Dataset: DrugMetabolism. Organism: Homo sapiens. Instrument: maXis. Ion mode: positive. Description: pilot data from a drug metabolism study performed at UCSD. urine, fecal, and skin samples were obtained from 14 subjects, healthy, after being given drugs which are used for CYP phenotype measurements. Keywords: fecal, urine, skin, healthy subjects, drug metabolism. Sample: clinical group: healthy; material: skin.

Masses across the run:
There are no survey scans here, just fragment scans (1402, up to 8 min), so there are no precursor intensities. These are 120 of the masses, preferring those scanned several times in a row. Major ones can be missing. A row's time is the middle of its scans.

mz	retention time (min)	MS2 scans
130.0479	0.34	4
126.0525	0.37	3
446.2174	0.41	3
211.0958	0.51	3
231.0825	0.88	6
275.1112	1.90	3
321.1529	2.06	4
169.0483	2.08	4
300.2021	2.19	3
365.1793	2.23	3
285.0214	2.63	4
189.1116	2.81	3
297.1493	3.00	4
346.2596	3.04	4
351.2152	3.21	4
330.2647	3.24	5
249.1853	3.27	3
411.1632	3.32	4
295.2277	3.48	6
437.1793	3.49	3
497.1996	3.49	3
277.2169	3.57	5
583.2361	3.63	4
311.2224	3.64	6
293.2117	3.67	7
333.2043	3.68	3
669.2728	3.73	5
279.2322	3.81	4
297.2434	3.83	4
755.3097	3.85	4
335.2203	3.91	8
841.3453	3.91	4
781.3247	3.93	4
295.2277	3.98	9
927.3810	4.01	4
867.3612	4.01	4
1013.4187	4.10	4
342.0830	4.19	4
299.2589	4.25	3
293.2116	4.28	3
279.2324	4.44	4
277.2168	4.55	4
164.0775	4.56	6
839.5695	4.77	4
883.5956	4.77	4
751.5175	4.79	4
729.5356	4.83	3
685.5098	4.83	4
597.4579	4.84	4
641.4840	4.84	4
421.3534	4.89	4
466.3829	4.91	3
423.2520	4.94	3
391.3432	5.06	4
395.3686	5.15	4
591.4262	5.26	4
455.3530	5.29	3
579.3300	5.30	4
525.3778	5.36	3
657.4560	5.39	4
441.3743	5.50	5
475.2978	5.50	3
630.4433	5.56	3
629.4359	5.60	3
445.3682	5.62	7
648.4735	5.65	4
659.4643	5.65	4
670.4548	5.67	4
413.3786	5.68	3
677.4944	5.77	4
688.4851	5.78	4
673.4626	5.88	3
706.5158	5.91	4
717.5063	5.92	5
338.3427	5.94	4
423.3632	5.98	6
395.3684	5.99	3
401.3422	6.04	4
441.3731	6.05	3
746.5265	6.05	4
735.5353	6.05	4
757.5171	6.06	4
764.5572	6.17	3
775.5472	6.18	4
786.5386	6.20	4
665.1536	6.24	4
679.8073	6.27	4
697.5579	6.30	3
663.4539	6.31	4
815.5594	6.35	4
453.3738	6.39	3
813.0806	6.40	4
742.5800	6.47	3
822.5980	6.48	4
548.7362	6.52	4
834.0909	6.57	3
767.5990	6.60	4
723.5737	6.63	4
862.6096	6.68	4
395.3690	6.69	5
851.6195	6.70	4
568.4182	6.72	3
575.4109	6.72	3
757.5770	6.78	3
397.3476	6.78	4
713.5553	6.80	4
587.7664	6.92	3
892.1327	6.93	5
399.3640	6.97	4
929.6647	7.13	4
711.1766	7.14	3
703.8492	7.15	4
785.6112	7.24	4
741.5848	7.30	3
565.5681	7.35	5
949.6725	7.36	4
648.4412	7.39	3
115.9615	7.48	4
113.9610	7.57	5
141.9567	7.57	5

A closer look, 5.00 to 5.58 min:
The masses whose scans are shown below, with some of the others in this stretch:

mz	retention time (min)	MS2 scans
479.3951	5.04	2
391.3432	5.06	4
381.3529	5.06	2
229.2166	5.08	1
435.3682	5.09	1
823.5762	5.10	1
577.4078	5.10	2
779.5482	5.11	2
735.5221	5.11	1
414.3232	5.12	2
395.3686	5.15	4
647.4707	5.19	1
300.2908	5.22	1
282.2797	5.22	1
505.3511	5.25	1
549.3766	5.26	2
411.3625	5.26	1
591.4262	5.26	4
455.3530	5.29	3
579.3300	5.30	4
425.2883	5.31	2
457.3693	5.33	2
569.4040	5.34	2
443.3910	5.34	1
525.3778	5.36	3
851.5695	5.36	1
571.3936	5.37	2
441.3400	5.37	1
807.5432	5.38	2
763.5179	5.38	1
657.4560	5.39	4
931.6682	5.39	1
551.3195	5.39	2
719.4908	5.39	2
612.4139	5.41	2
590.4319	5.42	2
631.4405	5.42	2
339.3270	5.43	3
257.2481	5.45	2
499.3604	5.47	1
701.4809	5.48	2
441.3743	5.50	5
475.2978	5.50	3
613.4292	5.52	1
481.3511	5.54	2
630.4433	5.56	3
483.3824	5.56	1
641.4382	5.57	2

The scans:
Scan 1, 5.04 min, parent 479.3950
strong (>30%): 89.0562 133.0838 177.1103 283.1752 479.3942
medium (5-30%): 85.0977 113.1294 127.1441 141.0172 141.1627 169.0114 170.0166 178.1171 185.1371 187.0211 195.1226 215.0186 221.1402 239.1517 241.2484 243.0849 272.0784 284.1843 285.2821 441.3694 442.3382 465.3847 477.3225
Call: Tentative composition C26H55O7+. A better scan would help confirm this.
Fragment ions:
- 141.1627 C10H21+
- 195.1226 C8H19O5+
- 283.1752 C12H27O7+
- 479.3942 precursor
Structure candidates for C26H54O7 [M+H]+, most likely first:
- 3,6,9,12,15,18-Hexaoxadotriacontan-1-ol, CCCCCCCCCCCCCCOCCOCCOCCOCCOCCOCCO (0.28)
- CCCCCCCCOCCOCCOCCOCCOCCOCCOCCCCCC (0.05)
- CCCCCCCCCCCCCCC(O)COCCOCCOCCOCCOCCO (0.04)
- CCCCCCCCCCOCCOCCOCCOCCOCCOCCCCCCO (0.04)
- CCCCCCCCCCOCCOCCOCCOCCOCCOCCOCCCC (0.03)
- other (0.56)

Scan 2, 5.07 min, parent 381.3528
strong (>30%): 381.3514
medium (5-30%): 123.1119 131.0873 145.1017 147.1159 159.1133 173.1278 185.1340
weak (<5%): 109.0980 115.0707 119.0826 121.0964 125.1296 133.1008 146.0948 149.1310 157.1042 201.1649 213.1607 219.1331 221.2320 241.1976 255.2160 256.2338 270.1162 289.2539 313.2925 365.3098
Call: Tentative composition C28H45+. A better scan would help confirm this.

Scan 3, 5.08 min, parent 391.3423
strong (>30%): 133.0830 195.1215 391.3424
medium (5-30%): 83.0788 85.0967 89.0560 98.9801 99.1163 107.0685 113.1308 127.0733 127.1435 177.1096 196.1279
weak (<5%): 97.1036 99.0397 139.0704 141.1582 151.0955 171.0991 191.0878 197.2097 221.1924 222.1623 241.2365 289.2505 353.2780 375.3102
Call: C22H47O5+; most likely C22H46O5 as [M+H]+. No structure assigned. A better scan would help confirm this.
Fragment ions:
- 99.1163 C7H15+
- 107.0685 C4H11O3+
- 113.1308 C8H17+
- 127.0733 C7H11O2+
- 195.1215 C8H19O5+
- 391.3424 precursor
Structure candidates for C22H46O5 [M+H]+, most likely first:
- 2-[2-[2-(2-tetradecoxyethoxy)ethoxy]ethoxy]ethanol, CCCCCCCCCCCCCCOCCOCCOCCOCCO (0.28)
- 2-[2-[2-(2-tetradecan-6-yloxyethoxy)ethoxy]ethoxy]ethanol, CCCCCCCCC(CCCCC)OCCOCCOCCOCCO (0.05)
- 2-[2-[2-(2-tetradecan-7-yloxyethoxy)ethoxy]ethoxy]ethanol, CCCCCCCC(CCCCCC)OCCOCCOCCOCCO (0.03)
- other (0.64)

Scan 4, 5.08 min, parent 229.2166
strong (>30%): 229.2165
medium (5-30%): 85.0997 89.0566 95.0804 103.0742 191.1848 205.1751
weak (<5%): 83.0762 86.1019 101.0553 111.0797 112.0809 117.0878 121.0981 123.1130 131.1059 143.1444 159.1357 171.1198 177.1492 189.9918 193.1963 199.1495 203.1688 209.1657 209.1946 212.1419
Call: Tentative composition C14H29O2+.

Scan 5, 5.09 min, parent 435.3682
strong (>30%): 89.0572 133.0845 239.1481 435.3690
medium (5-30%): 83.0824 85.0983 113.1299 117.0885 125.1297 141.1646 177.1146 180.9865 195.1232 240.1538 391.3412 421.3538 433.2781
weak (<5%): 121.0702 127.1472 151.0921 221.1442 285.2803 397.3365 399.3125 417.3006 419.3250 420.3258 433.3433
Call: C24H51O6+; most likely C24H50O6 as [M+H]+. No structure assigned. A better scan would help confirm this.
Fragment ions:
- 127.1472 C9H19+
- 141.1646 C10H21+
- 195.1232 C8H19O5+
- 239.1481 C10H23O6+
- 285.2803 C18H37O2+
- 391.3412 C22H47O5+
- 421.3538 C23H49O6+
- 435.3690 precursor
Structure candidates for C24H50O6 [M+H]+, most likely first:
- CCCCCCCCCCCCCCOCCOCCOCCOCCOCCO (0.40)
- CCCCCCCCOCCOCCOCCOCCOCCOCCCCCC (0.03)
- CCCCCCCCCCOCCOCCOCCOCCOCCOCCCC (0.03)
- other (0.54)

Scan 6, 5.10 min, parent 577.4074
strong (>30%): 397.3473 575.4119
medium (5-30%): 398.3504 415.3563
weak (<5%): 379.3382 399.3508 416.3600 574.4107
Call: Tentative composition C34H57O7+. A better scan would help confirm this.

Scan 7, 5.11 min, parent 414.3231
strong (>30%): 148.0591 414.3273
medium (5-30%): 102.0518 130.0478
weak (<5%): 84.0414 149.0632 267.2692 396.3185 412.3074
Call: Neutral formula C23H43NO5 ([M+H]+); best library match Glu-C18:0, SMILES CCCCCCCCCCCCCCCCCC(=O)NC(CCC(=O)O)C(=O)O. The spectrum does not place double bonds or branches.
Fragment ions:
- 130.0478 C5H8NO3+
- 148.0591 C5H10NO4+
- 267.2692 C18H35O+

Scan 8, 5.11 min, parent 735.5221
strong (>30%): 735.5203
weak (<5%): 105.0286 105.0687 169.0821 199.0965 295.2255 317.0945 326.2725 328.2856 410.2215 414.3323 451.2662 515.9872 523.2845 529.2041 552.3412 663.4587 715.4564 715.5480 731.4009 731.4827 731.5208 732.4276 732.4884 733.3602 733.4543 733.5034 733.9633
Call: Tentative composition C37H76NaO12+. This ion alone may not settle the call.

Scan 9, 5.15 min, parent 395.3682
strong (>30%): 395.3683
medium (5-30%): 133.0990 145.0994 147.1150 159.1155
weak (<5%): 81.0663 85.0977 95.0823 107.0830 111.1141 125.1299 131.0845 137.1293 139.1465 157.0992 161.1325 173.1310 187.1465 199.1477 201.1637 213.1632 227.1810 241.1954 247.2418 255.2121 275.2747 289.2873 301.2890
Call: Tentative composition C29H47+. Class: Steroids and steroid derivatives.
Fragment ions:
- 131.0845 C10H11+
- 133.0990 C10H13+
- 139.1465 C10H19+
- 145.0994 C11H13+
- 147.1150 C11H15+
- 157.0992 C12H13+
- 159.1155 C12H15+
- 161.1325 C12H17+
- 173.1310 C13H17+
- 187.1465 C14H19+
- 199.1477 C15H19+
- 201.1637 C15H21+
- 213.1632 C16H21+
- 241.1954 C18H25+
- 247.2418 C18H31+
- 255.2121 C19H27+
- 275.2747 C20H35+
- 289.2873 C21H37+
- 301.2890 C22H37+
- 395.3683 precursor
Structure candidates, most likely first:
- Ikshusterol, CCC(CCC(C)C1CCC2C3C(O)C=C4CC(O)CCC4(C)C3CCC12C)C(C)C as [M+H-2H2O]+ (0.19)
- Stigmast-4-ene-3,6-diol, CCC(CCC(C)C1CCC2C3CC(O)C4=CC(O)CCC4(C)C3CCC12C)C(C)C as [M+H-2H2O]+ (0.04)
- CCC(CCC(C)C1CCC2C3C=CC4=CC=CCC4(C)C3CCC12C)C(C)C as [M+H]+ (0.04)
- other (0.73)

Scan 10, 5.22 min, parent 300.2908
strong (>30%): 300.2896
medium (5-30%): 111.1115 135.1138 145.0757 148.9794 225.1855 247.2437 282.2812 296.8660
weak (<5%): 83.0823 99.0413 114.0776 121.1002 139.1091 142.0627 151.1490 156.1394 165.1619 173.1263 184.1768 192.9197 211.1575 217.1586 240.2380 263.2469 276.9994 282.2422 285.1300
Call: Tentative composition C18H38NO2+.

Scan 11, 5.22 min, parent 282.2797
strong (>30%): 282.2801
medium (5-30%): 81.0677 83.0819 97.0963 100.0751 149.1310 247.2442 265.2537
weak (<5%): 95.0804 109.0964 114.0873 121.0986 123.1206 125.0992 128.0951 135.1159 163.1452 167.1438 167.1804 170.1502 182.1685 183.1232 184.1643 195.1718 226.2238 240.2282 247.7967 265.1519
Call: The ion is C18H36NO+.

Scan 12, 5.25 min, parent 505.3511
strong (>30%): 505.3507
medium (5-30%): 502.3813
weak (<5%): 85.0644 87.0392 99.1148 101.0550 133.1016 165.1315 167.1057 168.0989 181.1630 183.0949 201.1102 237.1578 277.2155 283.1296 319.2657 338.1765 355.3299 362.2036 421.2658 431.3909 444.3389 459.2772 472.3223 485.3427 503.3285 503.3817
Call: Tentative composition C28H50NaO6+. This ion alone may not settle the call.

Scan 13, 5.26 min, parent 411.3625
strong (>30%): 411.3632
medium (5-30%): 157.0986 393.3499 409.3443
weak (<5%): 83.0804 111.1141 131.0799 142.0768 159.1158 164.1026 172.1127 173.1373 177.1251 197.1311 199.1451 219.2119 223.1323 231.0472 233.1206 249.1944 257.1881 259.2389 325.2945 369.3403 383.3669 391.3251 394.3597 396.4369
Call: Tentative composition C29H47O+.

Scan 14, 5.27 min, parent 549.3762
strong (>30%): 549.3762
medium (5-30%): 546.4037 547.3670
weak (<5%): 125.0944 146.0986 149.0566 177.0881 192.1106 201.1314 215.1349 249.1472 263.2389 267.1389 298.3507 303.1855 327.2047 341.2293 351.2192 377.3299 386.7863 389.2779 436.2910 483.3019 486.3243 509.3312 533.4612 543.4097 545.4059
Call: Tentative composition C32H53O7+. A better scan would help confirm this.

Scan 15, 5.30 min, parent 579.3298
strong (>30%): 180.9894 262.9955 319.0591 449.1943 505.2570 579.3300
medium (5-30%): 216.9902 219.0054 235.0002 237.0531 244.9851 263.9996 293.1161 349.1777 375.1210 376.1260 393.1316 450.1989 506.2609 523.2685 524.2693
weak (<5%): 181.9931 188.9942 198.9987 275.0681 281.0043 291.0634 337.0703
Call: Tentative composition C28H52O10P+.
Fragment ions:
- 180.9894 C4H6O6P+
- 198.9987 C4H8O7P+
- 216.9902 C7H6O6P+
- 244.9851 C8H6O7P+
- 349.1777 C16H30O6P+
- 393.1316 C16H26O9P+
- 449.1943 C20H34O9P+
- 505.2570 C24H42O9P+
- 523.2685 C24H44O10P+
- 579.3300 precursor

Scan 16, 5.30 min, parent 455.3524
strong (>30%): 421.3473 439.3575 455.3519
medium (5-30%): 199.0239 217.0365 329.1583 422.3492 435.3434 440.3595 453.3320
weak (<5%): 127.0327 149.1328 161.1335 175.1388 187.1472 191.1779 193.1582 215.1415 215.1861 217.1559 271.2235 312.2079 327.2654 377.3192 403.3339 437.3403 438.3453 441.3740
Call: Tentative composition C30H47O3+. A better scan would help confirm this.

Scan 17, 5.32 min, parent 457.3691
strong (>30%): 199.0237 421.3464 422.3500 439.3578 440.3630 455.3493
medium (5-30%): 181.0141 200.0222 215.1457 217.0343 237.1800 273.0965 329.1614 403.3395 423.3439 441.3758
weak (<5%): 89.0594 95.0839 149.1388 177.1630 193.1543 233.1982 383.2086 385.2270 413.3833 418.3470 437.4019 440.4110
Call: Tentative composition C30H49O3+. A better scan would help confirm this.

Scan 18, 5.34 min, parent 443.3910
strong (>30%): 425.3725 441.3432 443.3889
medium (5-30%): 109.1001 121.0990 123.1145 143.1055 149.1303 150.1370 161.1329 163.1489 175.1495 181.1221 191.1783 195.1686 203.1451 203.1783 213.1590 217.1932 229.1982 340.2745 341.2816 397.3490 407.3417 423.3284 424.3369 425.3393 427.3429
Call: Tentative composition C30H51O2+. A better scan would help confirm this.

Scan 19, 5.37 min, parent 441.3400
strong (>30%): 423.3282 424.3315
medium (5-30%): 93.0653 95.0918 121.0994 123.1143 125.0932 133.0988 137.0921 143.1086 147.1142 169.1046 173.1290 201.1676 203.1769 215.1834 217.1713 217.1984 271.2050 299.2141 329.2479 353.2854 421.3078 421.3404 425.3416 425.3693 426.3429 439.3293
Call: Tentative composition C29H45O3+. A better scan would help confirm this.

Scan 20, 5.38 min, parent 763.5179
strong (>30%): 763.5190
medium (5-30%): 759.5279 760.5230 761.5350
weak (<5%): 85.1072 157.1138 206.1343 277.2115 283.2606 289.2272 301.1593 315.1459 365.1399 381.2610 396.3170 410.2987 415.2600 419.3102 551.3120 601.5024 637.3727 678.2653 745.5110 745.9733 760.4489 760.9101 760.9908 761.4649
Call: The ion is C42H77NaO8P+. This ion alone may not settle the call.

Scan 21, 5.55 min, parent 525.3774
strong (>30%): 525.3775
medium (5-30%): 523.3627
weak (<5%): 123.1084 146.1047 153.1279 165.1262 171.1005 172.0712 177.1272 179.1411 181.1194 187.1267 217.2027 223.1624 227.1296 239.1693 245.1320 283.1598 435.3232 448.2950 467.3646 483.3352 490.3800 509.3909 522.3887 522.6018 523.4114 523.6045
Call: The ion is C28H54NaO7+. A better scan would help confirm this.

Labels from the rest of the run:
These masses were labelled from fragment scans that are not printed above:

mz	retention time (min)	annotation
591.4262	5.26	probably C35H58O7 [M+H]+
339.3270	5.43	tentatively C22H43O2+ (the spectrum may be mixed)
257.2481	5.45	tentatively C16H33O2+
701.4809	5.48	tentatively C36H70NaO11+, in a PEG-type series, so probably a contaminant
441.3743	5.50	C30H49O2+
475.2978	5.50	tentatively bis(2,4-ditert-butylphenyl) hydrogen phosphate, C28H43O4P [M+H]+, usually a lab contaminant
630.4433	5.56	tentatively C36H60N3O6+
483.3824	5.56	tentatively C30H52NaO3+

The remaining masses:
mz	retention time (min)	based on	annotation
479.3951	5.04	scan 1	tentatively C26H55O7+
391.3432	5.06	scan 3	probably C22H46O5 [M+H]+
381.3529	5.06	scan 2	tentatively C28H45+
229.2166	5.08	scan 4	tentatively C14H29O2+
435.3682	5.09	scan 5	probably C24H50O6 [M+H]+
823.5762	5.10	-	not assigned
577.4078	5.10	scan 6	tentatively C34H57O7+
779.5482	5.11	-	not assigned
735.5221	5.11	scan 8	tentatively C37H76NaO12+
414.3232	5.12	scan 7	putatively Glu-C18:0 or an isomer, C23H43NO5 [M+H]+
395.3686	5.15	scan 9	tentatively C29H47+
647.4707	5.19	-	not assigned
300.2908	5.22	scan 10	tentatively C18H38NO2+
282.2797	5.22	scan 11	probably C18H36NO+
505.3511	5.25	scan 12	tentatively C28H50NaO6+
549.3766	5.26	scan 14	tentatively C32H53O7+
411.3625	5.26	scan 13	tentatively C29H47O+
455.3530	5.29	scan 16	tentatively C30H47O3+
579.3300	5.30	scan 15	tentatively C28H52O10P+
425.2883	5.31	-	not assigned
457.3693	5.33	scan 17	tentatively C30H49O3+
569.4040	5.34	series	likely an ethoxylated polymer, in a series 44.026 Da apart in neutral mass
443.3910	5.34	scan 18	tentatively C30H51O2+
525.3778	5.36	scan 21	probably C28H54NaO7+, in a PEG-type series, so probably a contaminant
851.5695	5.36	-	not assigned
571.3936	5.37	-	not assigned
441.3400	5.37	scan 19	tentatively C29H45O3+
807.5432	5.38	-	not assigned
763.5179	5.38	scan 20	probably C42H77NaO8P+
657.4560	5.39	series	likely an ethoxylated polymer, in a series 44.026 Da apart in neutral mass
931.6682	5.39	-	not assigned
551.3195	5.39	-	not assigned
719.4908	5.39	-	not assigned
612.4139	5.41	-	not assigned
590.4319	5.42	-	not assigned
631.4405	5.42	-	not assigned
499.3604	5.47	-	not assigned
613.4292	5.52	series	likely an ethoxylated polymer, in a series 44.026 Da apart in neutral mass
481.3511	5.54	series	likely an ethoxylated polymer, in a series 44.026 Da apart in neutral mass
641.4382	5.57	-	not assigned